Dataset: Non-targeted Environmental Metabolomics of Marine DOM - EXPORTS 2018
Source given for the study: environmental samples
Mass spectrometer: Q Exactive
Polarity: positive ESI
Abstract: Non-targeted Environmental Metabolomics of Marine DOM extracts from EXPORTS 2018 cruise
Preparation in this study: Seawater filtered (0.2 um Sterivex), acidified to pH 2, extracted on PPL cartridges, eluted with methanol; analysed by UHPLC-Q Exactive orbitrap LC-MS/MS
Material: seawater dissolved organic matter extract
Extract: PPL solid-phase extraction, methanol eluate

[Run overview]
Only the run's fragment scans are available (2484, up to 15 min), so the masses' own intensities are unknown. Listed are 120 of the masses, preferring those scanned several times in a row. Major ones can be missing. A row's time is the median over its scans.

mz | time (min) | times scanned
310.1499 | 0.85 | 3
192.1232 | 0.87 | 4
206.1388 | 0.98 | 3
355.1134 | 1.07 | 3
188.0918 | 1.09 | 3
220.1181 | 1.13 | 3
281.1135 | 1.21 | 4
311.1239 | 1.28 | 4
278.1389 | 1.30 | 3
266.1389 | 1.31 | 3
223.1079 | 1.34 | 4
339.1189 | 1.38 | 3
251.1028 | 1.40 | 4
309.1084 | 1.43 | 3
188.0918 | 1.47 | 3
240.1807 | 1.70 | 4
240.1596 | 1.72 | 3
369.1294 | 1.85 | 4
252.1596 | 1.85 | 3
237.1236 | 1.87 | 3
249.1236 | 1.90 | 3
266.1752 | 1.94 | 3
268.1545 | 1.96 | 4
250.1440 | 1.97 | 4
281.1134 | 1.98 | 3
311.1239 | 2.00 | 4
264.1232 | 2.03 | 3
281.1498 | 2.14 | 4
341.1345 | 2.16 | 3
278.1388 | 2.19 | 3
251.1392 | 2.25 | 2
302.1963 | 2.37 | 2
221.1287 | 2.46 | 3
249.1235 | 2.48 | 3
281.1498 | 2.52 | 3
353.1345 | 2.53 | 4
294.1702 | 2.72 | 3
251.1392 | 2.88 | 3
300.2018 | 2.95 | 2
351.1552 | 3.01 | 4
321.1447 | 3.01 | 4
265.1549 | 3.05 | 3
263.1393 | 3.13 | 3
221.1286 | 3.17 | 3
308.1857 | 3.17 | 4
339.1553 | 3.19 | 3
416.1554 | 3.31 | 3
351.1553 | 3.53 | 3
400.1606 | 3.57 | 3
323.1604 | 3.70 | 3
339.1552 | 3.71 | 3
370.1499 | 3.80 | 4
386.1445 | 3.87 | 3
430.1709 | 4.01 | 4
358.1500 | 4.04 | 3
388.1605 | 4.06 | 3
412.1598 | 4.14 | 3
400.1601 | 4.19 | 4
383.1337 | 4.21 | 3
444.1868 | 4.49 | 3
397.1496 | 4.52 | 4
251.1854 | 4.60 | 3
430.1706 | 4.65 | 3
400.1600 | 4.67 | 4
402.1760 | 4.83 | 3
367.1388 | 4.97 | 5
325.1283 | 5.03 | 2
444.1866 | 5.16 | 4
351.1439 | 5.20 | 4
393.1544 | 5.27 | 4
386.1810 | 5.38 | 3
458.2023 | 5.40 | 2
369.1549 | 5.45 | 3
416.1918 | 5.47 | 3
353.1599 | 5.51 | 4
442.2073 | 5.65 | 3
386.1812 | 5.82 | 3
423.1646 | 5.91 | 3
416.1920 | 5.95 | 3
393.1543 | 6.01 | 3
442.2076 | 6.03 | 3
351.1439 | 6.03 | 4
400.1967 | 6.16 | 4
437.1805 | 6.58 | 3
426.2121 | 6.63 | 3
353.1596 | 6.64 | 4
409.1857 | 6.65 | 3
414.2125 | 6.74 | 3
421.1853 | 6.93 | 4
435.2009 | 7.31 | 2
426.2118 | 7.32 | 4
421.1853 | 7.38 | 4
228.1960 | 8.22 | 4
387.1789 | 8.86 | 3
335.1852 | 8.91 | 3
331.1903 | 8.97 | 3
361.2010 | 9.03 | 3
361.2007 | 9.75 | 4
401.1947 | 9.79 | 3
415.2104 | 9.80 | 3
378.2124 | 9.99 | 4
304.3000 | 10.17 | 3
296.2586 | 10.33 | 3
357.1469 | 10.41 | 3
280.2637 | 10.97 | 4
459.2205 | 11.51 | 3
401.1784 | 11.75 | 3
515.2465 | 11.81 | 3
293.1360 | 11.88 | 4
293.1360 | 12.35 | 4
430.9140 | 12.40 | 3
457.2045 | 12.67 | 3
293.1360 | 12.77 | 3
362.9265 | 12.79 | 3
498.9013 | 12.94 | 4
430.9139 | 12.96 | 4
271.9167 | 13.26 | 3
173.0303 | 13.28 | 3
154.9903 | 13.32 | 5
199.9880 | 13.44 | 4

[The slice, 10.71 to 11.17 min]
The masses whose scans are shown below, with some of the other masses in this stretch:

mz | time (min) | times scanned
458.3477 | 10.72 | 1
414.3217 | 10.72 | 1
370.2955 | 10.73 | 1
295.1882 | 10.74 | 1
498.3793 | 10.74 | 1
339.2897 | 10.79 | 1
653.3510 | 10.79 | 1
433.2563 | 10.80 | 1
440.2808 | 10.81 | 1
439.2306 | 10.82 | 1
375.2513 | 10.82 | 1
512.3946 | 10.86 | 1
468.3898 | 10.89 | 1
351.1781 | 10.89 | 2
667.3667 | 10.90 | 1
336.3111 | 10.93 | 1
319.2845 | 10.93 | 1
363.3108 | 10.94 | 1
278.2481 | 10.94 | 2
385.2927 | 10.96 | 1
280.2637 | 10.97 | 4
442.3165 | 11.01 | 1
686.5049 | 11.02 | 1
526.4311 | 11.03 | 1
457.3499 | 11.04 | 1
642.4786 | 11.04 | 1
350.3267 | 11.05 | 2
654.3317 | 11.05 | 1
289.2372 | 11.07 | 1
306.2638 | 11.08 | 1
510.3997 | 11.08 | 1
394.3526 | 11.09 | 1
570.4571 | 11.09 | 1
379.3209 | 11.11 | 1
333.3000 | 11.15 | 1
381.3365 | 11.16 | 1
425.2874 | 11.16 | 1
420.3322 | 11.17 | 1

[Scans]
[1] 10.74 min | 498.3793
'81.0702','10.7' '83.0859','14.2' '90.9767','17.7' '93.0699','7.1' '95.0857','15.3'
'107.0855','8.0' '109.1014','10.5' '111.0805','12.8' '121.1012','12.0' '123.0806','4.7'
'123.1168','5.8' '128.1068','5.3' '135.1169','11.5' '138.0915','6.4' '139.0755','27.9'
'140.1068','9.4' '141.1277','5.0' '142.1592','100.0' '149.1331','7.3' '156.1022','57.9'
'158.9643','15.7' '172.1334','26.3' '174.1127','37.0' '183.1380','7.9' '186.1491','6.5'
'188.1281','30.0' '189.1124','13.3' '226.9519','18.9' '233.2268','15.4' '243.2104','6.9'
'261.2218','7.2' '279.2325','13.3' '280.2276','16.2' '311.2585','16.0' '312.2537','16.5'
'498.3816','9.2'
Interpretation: C28H52NO6+; most likely C28H51NO6 as [M+H]+. No structure assigned. Class: Fatty Acyls.
Peak assignments: 81.0702 = C6H9+ | 83.0859 = C6H11+ | 93.0699 = C7H9+ | 95.0857 = C7H11+ | 107.0855 = C8H11+ | 109.1014 = C8H13+ | 111.0805 = C7H11O+ | 121.1012 = C9H13+ | 123.0806 = C8H11O+ | 123.1168 = C9H15+ | 128.1068 = C7H14NO+ | 135.1169 = C10H15+ | 138.0915 = C8H12NO+ | 139.0755 = C8H11O2+ | 140.1068 = C8H14NO+ | 141.1277 = C9H17O+ | 142.1592 = C9H20N+ | 149.1331 = C11H17+ | 156.1022 = C8H14NO2+ | 172.1334 = C9H18NO2+ | 174.1127 = C8H16NO3+ | 183.1380 = C11H19O2+ | 186.1491 = C10H20NO2+ | 188.1281 = C9H18NO3+ | 189.1124 = C9H17O4+ | 233.2268 = C17H29+ | 243.2104 = C18H27+ | 261.2218 = C18H29O+ | 279.2325 = C18H31O2+ | 280.2276 = C17H30NO2+ | 311.2585 = C19H35O3+ | 312.2537 = C18H34NO3+ | 498.3816 = precursor

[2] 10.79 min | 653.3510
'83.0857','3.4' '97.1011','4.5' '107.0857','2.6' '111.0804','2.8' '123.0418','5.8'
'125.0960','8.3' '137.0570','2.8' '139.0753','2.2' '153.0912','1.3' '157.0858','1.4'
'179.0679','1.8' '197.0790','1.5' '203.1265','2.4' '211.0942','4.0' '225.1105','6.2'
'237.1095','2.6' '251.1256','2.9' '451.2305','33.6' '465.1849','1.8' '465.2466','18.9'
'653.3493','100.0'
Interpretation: C32H54NaO12+; most likely C32H54O12 as [M+Na]+. No structure assigned.
Peak assignments: 83.0857 = C6H11+ | 97.1011 = C7H13+ | 107.0857 = C8H11+ | 111.0804 = C7H11O+ | 123.0418 = C5H8NaO2+ | 125.0960 = C8H13O+ | 137.0570 = C6H10NaO2+ | 139.0753 = C8H11O2+ | 153.0912 = C9H13O2+ | 157.0858 = C8H13O3+ | 179.0679 = C8H12NaO3+ | 197.0790 = C8H14NaO4+ | 211.0942 = C9H16NaO4+ | 225.1105 = C10H18NaO4+ | 237.1095 = C11H18NaO4+ | 251.1256 = C12H20NaO4+ | 451.2305 = C22H36NaO8+ | 465.2466 = C23H38NaO8+ | 653.3493 = precursor

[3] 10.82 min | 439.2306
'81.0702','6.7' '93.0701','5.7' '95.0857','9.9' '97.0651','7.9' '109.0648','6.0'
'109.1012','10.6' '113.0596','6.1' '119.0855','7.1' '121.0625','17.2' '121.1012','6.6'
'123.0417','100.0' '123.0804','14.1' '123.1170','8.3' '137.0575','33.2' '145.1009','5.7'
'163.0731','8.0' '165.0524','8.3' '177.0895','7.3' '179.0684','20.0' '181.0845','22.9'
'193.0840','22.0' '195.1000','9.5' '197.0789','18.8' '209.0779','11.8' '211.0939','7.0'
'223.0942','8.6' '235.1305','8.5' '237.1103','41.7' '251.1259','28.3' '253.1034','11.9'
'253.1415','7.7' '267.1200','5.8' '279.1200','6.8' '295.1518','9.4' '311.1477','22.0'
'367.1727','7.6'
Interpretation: Fragments with one fitting formula: 145.1009 C11H13+, 123.1170 C9H15+, 123.0804 C8H11O+, 121.1012 C9H13+, 119.0855 C9H11+, 113.0596 C6H9O2+, 109.1012 C8H13+, 109.0648 C7H9O+, 97.0651 C6H9O+, 95.0857 C7H11+, 93.0701 C7H9+, 81.0702 C6H9+. No confident formula. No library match.

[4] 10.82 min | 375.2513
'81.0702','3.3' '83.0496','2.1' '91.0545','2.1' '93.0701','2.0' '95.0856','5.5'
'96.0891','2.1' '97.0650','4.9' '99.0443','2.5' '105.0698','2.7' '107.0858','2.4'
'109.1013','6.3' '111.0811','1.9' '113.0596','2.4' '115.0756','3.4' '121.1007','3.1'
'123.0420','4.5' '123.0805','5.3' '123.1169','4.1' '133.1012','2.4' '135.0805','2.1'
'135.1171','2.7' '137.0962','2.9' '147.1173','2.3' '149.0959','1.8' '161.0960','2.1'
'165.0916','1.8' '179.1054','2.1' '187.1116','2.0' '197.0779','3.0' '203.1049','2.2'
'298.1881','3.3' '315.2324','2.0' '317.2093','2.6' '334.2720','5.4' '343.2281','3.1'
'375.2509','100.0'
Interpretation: C21H36NaO4+; most likely C21H36O4 as [M+Na]+. No structure assigned. Another ion of the same compound would help confirm this.
Peak assignments: 81.0702 = C6H9+ | 83.0496 = C5H7O+ | 91.0545 = C7H7+ | 93.0701 = C7H9+ | 95.0856 = C7H11+ | 97.0650 = C6H9O+ | 99.0443 = C5H7O2+ | 105.0698 = C8H9+ | 107.0858 = C8H11+ | 109.1013 = C8H13+ | 111.0811 = C7H11O+ | 113.0596 = C6H9O2+ | 115.0756 = C6H11O2+ | 121.1007 = C9H13+ | 123.0420 = C5H8NaO2+ | 123.0805 = C8H11O+ | 123.1169 = C9H15+ | 133.1012 = C10H13+ | 135.0805 = C9H11O+ | 135.1171 = C10H15+ | 137.0962 = C9H13O+ | 147.1173 = C11H15+ | 149.0959 = C10H13O+ | 161.0960 = C11H13O+ | 165.0916 = C10H13O2+ | 187.1116 = C13H15O+ | 197.0779 = C8H14NaO4+ | 203.1049 = C11H16NaO2+ | 315.2324 = C21H31O2+ | 317.2093 = C18H30NaO3+ loss of C3H6O | 375.2509 = precursor

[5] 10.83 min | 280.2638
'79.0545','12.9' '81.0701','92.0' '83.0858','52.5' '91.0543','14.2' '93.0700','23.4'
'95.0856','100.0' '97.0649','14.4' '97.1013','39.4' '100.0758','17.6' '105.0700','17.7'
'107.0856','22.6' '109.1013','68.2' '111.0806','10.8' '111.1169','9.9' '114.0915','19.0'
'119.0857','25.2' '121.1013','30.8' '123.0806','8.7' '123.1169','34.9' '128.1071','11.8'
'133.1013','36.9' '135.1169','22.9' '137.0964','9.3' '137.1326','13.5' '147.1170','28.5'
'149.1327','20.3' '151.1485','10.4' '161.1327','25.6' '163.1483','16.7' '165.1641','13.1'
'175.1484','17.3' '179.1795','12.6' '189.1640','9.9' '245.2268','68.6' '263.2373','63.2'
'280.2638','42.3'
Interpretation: The ion is C18H34NO+. Class: Fatty Acyls.
Peak assignments: 79.0545 = C6H7+ | 81.0701 = C6H9+ | 83.0858 = C6H11+ | 91.0543 = C7H7+ | 93.0700 = C7H9+ | 95.0856 = C7H11+ | 97.0649 = C6H9O+ | 97.1013 = C7H13+ | 100.0758 = C5H10NO+ | 105.0700 = C8H9+ | 107.0856 = C8H11+ | 109.1013 = C8H13+ | 111.0806 = C7H11O+ | 111.1169 = C8H15+ | 114.0915 = C6H12NO+ | 119.0857 = C9H11+ | 121.1013 = C9H13+ | 123.0806 = C8H11O+ | 123.1169 = C9H15+ | 128.1071 = C7H14NO+ | 133.1013 = C10H13+ | 135.1169 = C10H15+ | 137.0964 = C9H13O+ | 137.1326 = C10H17+ | 147.1170 = C11H15+ | 149.1327 = C11H17+ | 151.1485 = C11H19+ | 163.1483 = C12H19+ | 165.1641 = C12H21+ | 179.1795 = C13H23+ | 245.2268 = C18H29+ loss of H2O + NH3 | 263.2373 = C18H31O+ loss of NH3 | 280.2638 = precursor

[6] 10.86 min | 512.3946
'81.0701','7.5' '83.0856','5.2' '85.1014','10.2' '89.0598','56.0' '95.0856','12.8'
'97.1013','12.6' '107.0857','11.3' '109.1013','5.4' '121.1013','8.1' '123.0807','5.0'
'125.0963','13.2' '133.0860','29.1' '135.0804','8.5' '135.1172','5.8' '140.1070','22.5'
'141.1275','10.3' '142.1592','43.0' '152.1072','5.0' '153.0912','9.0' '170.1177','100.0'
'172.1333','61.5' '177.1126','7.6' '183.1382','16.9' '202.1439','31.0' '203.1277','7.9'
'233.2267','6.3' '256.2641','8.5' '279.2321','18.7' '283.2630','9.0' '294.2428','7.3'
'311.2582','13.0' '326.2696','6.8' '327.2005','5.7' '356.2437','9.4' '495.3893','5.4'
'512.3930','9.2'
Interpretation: Tentative composition C29H54NO6+.
Peak assignments: 81.0701 = C6H9+ | 83.0856 = C6H11+ | 85.1014 = C6H13+ | 95.0856 = C7H11+ | 97.1013 = C7H13+ | 107.0857 = C8H11+ | 109.1013 = C8H13+ | 121.1013 = C9H13+ | 123.0807 = C8H11O+ | 125.0963 = C8H13O+ | 135.0804 = C9H11O+ | 135.1172 = C10H15+ | 140.1070 = C8H14NO+ | 141.1275 = C9H17O+ | 142.1592 = C9H20N+ | 152.1072 = C9H14NO+ | 153.0912 = C9H13O2+ | 170.1177 = C9H16NO2+ | 172.1333 = C9H18NO2+ | 183.1382 = C11H19O2+ | 202.1439 = C10H20NO3+ | 203.1277 = C10H19O4+ | 233.2267 = C17H29+ | 256.2641 = C16H34NO+ | 279.2321 = C18H31O2+ | 283.2630 = C18H35O2+ | 294.2428 = C18H32NO2+ | 311.2582 = C19H35O3+ | 326.2696 = C19H36NO3+ | 356.2437 = C19H34NO5+ | 512.3930 = precursor

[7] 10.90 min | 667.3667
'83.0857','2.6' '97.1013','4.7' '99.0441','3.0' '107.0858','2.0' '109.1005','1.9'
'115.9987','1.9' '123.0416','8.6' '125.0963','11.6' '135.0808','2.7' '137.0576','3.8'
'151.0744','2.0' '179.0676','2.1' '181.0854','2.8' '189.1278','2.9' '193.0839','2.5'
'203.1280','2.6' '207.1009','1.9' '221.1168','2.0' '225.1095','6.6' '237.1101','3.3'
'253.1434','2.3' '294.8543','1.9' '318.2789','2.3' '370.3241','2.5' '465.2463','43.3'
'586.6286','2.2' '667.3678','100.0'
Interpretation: C33H56NaO12+; most likely C33H56O12 as [M+Na]+. No structure assigned.
Ranked candidates for C33H56O12 [M+Na]+: COC(=O)CCCCCCCC(=O)OCC(COC(=O)CCCCCCCC(=O)OC)OC(=O)CCCCCCCC(=O)OC (in silico) 20% | not listed 80%
Peak assignments: 83.0857 = C6H11+ | 97.1013 = C7H13+ | 99.0441 = C5H7O2+ | 107.0858 = C8H11+ | 109.1005 = C8H13+ | 123.0416 = C5H8NaO2+ | 125.0963 = C8H13O+ | 135.0808 = C9H11O+ | 137.0576 = C6H10NaO2+ | 179.0676 = C8H12NaO3+ | 181.0854 = C10H13O3+ | 189.1278 = C13H17O+ | 193.0839 = C9H14NaO3+ | 203.1280 = C10H19O4+ | 207.1009 = C12H15O3+ | 221.1168 = C13H17O3+ | 225.1095 = C10H18NaO4+ | 237.1101 = C11H18NaO4+ | 253.1434 = C14H21O4+ | 465.2463 = C23H38NaO8+ | 667.3678 = precursor

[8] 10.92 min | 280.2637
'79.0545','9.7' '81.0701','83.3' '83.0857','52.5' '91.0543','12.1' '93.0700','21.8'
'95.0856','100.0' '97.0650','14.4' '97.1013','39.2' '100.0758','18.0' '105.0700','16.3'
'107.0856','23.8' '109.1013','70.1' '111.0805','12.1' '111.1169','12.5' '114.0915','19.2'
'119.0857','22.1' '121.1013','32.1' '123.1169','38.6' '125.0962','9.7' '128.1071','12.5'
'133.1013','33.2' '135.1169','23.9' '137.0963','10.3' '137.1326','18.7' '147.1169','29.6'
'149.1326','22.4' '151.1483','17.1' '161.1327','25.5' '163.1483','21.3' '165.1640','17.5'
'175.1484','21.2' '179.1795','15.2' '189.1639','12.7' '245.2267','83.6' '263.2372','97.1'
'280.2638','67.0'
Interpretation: The ion is C18H34NO+. Class: Fatty Acyls.
Peak assignments: 79.0545 = C6H7+ | 81.0701 = C6H9+ | 83.0857 = C6H11+ | 91.0543 = C7H7+ | 93.0700 = C7H9+ | 95.0856 = C7H11+ | 97.0650 = C6H9O+ | 97.1013 = C7H13+ | 100.0758 = C5H10NO+ | 105.0700 = C8H9+ | 107.0856 = C8H11+ | 109.1013 = C8H13+ | 111.0805 = C7H11O+ | 111.1169 = C8H15+ | 114.0915 = C6H12NO+ | 119.0857 = C9H11+ | 121.1013 = C9H13+ | 123.1169 = C9H15+ | 125.0962 = C8H13O+ | 128.1071 = C7H14NO+ | 133.1013 = C10H13+ | 135.1169 = C10H15+ | 137.0963 = C9H13O+ | 137.1326 = C10H17+ | 147.1169 = C11H15+ | 149.1326 = C11H17+ | 151.1483 = C11H19+ | 163.1483 = C12H19+ | 165.1640 = C12H21+ | 179.1795 = C13H23+ | 245.2267 = C18H29+ loss of H2O + NH3 | 263.2372 = C18H31O+ loss of NH3 | 280.2638 = precursor

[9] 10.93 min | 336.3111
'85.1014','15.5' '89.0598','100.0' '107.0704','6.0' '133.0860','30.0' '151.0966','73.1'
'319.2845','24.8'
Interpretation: [M+NH4]+ of C18H38O4; probably Triethylene Glycol Monododecyl Ether, CCCCCCCCCCCCOCCOCCOCCO or a near isomer. Class: Organooxygen compounds.
Peak assignments: 85.1014 = C6H13+ | 107.0704 = C4H11O3+ | 151.0966 = C6H15O4+ | 319.2845 = C18H39O4+ loss of NH3

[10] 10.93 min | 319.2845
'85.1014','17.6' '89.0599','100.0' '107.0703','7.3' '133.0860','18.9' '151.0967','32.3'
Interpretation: Elutes with scan 9, and the two masses fit one molecule, C18H38O4, as [M+NH4]+ there and [M+H]+ here. Level 3: C18H38O4 | [M+H]+ | Triethylene Glycol Monododecyl Ether or isomer | CCCCCCCCCCCCOCCOCCOCCO Branching and double-bond position are not determined by this spectrum.
Peak assignments: 85.1014 = C6H13+ | 107.0703 = C4H11O3+ | 151.0967 = C6H15O4+

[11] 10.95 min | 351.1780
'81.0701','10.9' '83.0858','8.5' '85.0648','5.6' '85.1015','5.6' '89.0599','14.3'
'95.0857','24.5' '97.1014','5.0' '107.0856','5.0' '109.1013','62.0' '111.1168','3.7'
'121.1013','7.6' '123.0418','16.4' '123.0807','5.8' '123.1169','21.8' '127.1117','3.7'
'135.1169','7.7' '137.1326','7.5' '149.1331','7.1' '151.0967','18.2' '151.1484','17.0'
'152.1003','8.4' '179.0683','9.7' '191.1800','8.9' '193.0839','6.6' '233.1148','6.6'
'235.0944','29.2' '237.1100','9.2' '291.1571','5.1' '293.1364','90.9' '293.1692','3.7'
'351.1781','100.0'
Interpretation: C17H28NaO6+; most likely C17H28O6 as [M+Na]+. No structure assigned.
Peak assignments: 81.0701 = C6H9+ | 83.0858 = C6H11+ | 85.0648 = C5H9O+ | 85.1015 = C6H13+ | 89.0599 = C4H9O2+ | 95.0857 = C7H11+ | 97.1014 = C7H13+ | 107.0856 = C8H11+ | 109.1013 = C8H13+ | 111.1168 = C8H15+ | 121.1013 = C9H13+ | 123.0418 = C5H8NaO2+ | 123.0807 = C8H11O+ | 123.1169 = C9H15+ | 127.1117 = C8H15O+ | 135.1169 = C10H15+ | 137.1326 = C10H17+ | 149.1331 = C11H17+ | 151.0967 = C6H15O4+ | 151.1484 = C11H19+ | 179.0683 = C8H12NaO3+ | 191.1800 = C14H23+ | 193.0839 = C9H14NaO3+ | 233.1148 = C12H18NaO3+ | 235.0944 = C11H16NaO4+ | 237.1100 = C11H18NaO4+ | 291.1571 = C15H24NaO4+ loss of C2H4O2 | 293.1364 = C14H22NaO5+ loss of C3H6O | 351.1781 = precursor

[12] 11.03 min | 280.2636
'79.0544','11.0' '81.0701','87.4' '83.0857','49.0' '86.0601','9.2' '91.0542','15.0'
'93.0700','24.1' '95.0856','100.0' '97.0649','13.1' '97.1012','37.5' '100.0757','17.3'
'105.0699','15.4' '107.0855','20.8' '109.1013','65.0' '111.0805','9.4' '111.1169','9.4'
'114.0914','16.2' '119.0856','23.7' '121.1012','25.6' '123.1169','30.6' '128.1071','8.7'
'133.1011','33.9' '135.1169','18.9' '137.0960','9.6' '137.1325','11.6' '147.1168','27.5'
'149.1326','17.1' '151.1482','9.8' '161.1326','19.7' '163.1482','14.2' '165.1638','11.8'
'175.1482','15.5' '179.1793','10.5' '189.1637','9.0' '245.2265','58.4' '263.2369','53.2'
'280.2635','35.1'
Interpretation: The ion is C18H34NO+. Class: Fatty Acyls.
Peak assignments: 79.0544 = C6H7+ | 81.0701 = C6H9+ | 83.0857 = C6H11+ | 86.0601 = C4H8NO+ | 91.0542 = C7H7+ | 93.0700 = C7H9+ | 95.0856 = C7H11+ | 97.0649 = C6H9O+ | 97.1012 = C7H13+ | 100.0757 = C5H10NO+ | 105.0699 = C8H9+ | 107.0855 = C8H11+ | 109.1013 = C8H13+ | 111.0805 = C7H11O+ | 111.1169 = C8H15+ | 114.0914 = C6H12NO+ | 119.0856 = C9H11+ | 121.1012 = C9H13+ | 123.1169 = C9H15+ | 128.1071 = C7H14NO+ | 133.1011 = C10H13+ | 135.1169 = C10H15+ | 137.0960 = C9H13O+ | 137.1325 = C10H17+ | 147.1168 = C11H15+ | 149.1326 = C11H17+ | 151.1482 = C11H19+ | 163.1482 = C12H19+ | 165.1638 = C12H21+ | 179.1793 = C13H23+ | 245.2265 = C18H29+ loss of H2O + NH3 | 263.2369 = C18H31O+ loss of NH3 | 280.2635 = precursor

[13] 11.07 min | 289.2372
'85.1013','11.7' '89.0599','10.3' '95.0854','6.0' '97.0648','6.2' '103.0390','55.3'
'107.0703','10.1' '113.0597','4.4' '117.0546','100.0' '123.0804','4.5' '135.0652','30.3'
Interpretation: C16H33O4+; most likely C16H32O4 as [M+H]+. No structure assigned.
Peak assignments: 85.1013 = C6H13+ | 95.0854 = C7H11+ | 97.0648 = C6H9O+ | 103.0390 = C4H7O3+ | 107.0703 = C4H11O3+ | 113.0597 = C6H9O2+ | 117.0546 = C5H9O3+ | 123.0804 = C8H11O+ | 135.0652 = C5H11O4+

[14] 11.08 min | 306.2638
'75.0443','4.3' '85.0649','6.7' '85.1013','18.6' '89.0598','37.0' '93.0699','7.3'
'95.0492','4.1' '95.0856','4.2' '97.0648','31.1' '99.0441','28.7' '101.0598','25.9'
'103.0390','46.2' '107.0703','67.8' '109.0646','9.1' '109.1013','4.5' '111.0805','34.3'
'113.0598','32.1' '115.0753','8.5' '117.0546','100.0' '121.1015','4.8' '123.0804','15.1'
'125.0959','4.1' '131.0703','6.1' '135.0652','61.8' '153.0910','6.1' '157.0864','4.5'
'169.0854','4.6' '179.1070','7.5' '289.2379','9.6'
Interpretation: Comes out with scan 13, and the two masses fit one molecule, C16H32O4, as [M+H]+ there and [M+NH4]+ here. That would make the ion C16H36NO4+.
Peak assignments: 75.0443 = C3H7O2+ | 85.0649 = C5H9O+ | 85.1013 = C6H13+ | 93.0699 = C7H9+ | 95.0492 = C6H7O+ | 95.0856 = C7H11+ | 97.0648 = C6H9O+ | 99.0441 = C5H7O2+ | 101.0598 = C5H9O2+ | 103.0390 = C4H7O3+ | 107.0703 = C4H11O3+ | 109.0646 = C7H9O+ | 109.1013 = C8H13+ | 111.0805 = C7H11O+ | 113.0598 = C6H9O2+ | 115.0753 = C6H11O2+ | 117.0546 = C5H9O3+ | 121.1015 = C9H13+ | 123.0804 = C8H11O+ | 125.0959 = C8H13O+ | 131.0703 = C6H11O3+ | 135.0652 = C5H11O4+ | 153.0910 = C9H13O2+ | 157.0864 = C8H13O3+ | 289.2379 = C16H33O4+ loss of NH3

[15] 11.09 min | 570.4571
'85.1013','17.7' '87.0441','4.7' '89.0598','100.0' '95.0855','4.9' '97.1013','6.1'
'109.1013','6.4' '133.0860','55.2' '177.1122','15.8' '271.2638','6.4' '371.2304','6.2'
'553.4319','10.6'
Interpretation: Level 3: related to the [M+NH4]+ ion of Polidocanol, CCCCCCCCCCCCOCCOCCOCCOCCOCCOCCOCCOCCOCCO, with -CH2O (-30.0106 Da). Likely C29H60O9, observed as [M+NH4]+. The scaffold is a hypothesis.
Peak assignments: 85.1013 = C6H13+ | 87.0441 = C4H7O2+ | 89.0598 = C4H9O2+ | 97.1013 = C7H13+ | 133.0860 = C6H13O3+ | 177.1122 = C8H17O4+ | 271.2638 = C17H35O2+ | 553.4319 = C29H61O9+ loss of NH3

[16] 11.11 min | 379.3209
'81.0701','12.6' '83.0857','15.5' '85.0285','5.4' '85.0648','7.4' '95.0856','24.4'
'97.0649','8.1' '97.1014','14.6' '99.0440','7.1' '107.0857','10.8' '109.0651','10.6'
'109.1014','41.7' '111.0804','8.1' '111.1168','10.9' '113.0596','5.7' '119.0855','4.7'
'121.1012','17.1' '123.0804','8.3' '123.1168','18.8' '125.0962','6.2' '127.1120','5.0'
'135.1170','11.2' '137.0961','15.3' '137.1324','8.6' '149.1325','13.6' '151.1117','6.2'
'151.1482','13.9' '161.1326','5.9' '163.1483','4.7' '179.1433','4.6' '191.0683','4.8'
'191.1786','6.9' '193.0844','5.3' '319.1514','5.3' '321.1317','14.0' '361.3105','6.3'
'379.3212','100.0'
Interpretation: The ion is C24H43O3+.
Peak assignments: 81.0701 = C6H9+ | 83.0857 = C6H11+ | 85.0285 = C4H5O2+ | 85.0648 = C5H9O+ | 95.0856 = C7H11+ | 97.0649 = C6H9O+ | 97.1014 = C7H13+ | 99.0440 = C5H7O2+ | 107.0857 = C8H11+ | 109.0651 = C7H9O+ | 109.1014 = C8H13+ | 111.0804 = C7H11O+ | 111.1168 = C8H15+ | 113.0596 = C6H9O2+ | 119.0855 = C9H11+ | 121.1012 = C9H13+ | 123.0804 = C8H11O+ | 123.1168 = C9H15+ | 125.0962 = C8H13O+ | 127.1120 = C8H15O+ | 135.1170 = C10H15+ | 137.0961 = C9H13O+ | 137.1324 = C10H17+ | 149.1325 = C11H17+ | 151.1117 = C10H15O+ | 151.1482 = C11H19+ | 161.1326 = C12H17+ | 163.1483 = C12H19+ | 179.1433 = C12H19O+ | 191.1786 = C14H23+ | 361.3105 = C24H41O2+ loss of H2O | 379.3212 = precursor

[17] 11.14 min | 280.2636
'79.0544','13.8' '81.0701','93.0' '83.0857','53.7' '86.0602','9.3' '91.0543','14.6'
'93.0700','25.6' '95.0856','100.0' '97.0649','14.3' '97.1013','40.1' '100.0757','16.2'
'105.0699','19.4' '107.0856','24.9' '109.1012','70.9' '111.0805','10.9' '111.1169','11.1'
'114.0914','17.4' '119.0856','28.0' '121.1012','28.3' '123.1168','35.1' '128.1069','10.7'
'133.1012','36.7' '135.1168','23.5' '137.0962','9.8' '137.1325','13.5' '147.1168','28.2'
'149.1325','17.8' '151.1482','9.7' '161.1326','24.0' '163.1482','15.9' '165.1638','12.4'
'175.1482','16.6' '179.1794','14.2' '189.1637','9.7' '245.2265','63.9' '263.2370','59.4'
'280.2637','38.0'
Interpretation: The ion is C18H34NO+. Class: Fatty Acyls.
Peak assignments: 79.0544 = C6H7+ | 81.0701 = C6H9+ | 83.0857 = C6H11+ | 86.0602 = C4H8NO+ | 91.0543 = C7H7+ | 93.0700 = C7H9+ | 95.0856 = C7H11+ | 97.0649 = C6H9O+ | 97.1013 = C7H13+ | 100.0757 = C5H10NO+ | 105.0699 = C8H9+ | 107.0856 = C8H11+ | 109.1012 = C8H13+ | 111.0805 = C7H11O+ | 111.1169 = C8H15+ | 114.0914 = C6H12NO+ | 119.0856 = C9H11+ | 121.1012 = C9H13+ | 123.1168 = C9H15+ | 128.1069 = C7H14NO+ | 133.1012 = C10H13+ | 135.1168 = C10H15+ | 137.0962 = C9H13O+ | 137.1325 = C10H17+ | 147.1168 = C11H15+ | 149.1325 = C11H17+ | 151.1482 = C11H19+ | 163.1482 = C12H19+ | 165.1638 = C12H21+ | 179.1794 = C13H23+ | 245.2265 = C18H29+ loss of H2O + NH3 | 263.2370 = C18H31O+ loss of NH3 | 280.2637 = precursor

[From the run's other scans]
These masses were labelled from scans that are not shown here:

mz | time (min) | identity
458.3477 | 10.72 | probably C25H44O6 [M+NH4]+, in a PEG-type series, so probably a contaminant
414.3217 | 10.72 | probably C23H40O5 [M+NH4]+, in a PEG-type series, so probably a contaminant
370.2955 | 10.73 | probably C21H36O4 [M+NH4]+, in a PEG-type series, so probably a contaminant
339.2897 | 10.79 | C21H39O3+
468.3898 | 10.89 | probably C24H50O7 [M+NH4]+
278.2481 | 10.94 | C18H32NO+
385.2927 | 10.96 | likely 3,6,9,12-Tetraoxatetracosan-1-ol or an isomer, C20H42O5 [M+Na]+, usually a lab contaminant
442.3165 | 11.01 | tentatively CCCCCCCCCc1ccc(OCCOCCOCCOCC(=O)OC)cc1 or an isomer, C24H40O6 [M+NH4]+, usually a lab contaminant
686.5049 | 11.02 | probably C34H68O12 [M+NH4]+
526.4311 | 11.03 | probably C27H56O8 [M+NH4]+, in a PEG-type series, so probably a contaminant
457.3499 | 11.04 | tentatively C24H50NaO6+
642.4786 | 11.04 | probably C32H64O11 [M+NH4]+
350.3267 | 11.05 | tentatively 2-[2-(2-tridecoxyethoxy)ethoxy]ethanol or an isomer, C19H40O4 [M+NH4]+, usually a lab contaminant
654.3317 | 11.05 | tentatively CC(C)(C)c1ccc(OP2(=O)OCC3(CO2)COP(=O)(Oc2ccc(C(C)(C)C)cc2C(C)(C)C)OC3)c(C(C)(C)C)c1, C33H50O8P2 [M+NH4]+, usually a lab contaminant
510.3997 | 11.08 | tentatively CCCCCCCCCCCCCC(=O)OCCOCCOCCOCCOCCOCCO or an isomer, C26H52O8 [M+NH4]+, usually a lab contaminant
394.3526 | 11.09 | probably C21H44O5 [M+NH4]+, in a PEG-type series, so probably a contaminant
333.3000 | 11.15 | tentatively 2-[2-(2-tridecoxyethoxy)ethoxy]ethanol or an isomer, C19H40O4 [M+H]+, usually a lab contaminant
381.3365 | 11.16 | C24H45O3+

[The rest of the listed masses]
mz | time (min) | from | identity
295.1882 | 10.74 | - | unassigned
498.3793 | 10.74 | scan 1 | probably C28H51NO6 [M+H]+
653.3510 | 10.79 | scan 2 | probably C32H54O12 [M+Na]+
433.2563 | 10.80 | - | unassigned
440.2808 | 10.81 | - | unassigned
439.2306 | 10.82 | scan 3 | unassigned
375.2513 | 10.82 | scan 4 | probably C21H36O4 [M+Na]+
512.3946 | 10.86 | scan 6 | tentatively C29H54NO6+
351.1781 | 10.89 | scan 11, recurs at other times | probably C17H28O6 [M+Na]+ (perhaps background, or a peak's tail)
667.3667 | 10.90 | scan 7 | probably C33H56O12 [M+Na]+
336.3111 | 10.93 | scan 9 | likely Triethylene Glycol Monododecyl Ether or an isomer, C18H38O4 [M+NH4]+, usually a lab contaminant
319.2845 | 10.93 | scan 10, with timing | probably [M+H]+ of the molecule that gives 336.3111 (likely Triethylene Glycol Monododecyl Ether or an isomer), usually a lab contaminant
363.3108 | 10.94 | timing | probably [M+H]+ of the molecule that gives 385.2927 (likely 3,6,9,12-Tetraoxatetracosan-1-ol or an isomer), usually a lab contaminant
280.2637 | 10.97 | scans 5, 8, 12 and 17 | C18H34NO+
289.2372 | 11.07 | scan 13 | probably C16H32O4 [M+H]+
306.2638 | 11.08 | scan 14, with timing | probably [M+NH4]+ of the molecule that gives 289.2372 (C16H32O4)
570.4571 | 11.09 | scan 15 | probably C29H60O9 [M+NH4]+, in a PEG-type series, so probably a contaminant
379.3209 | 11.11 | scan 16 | C24H43O3+
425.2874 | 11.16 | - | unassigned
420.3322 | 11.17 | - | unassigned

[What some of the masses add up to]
- At 10.93 min, 2 masses probably come from one molecule, likely Triethylene Glycol Monododecyl Ether or an isomer (C18H38O4), usually a lab contaminant: 336.3111 [M+NH4]+ and 319.2845 [M+H]+.
- At 10.96 min, 2 masses probably come from one molecule, likely 3,6,9,12-Tetraoxatetracosan-1-ol or an isomer (C20H42O5), usually a lab contaminant: 385.2927 [M+Na]+ and 363.3108 [M+H]+.
- At 11.07 min, 2 masses probably come from one molecule, C16H32O4: 289.2372 [M+H]+ and 306.2638 [M+NH4]+.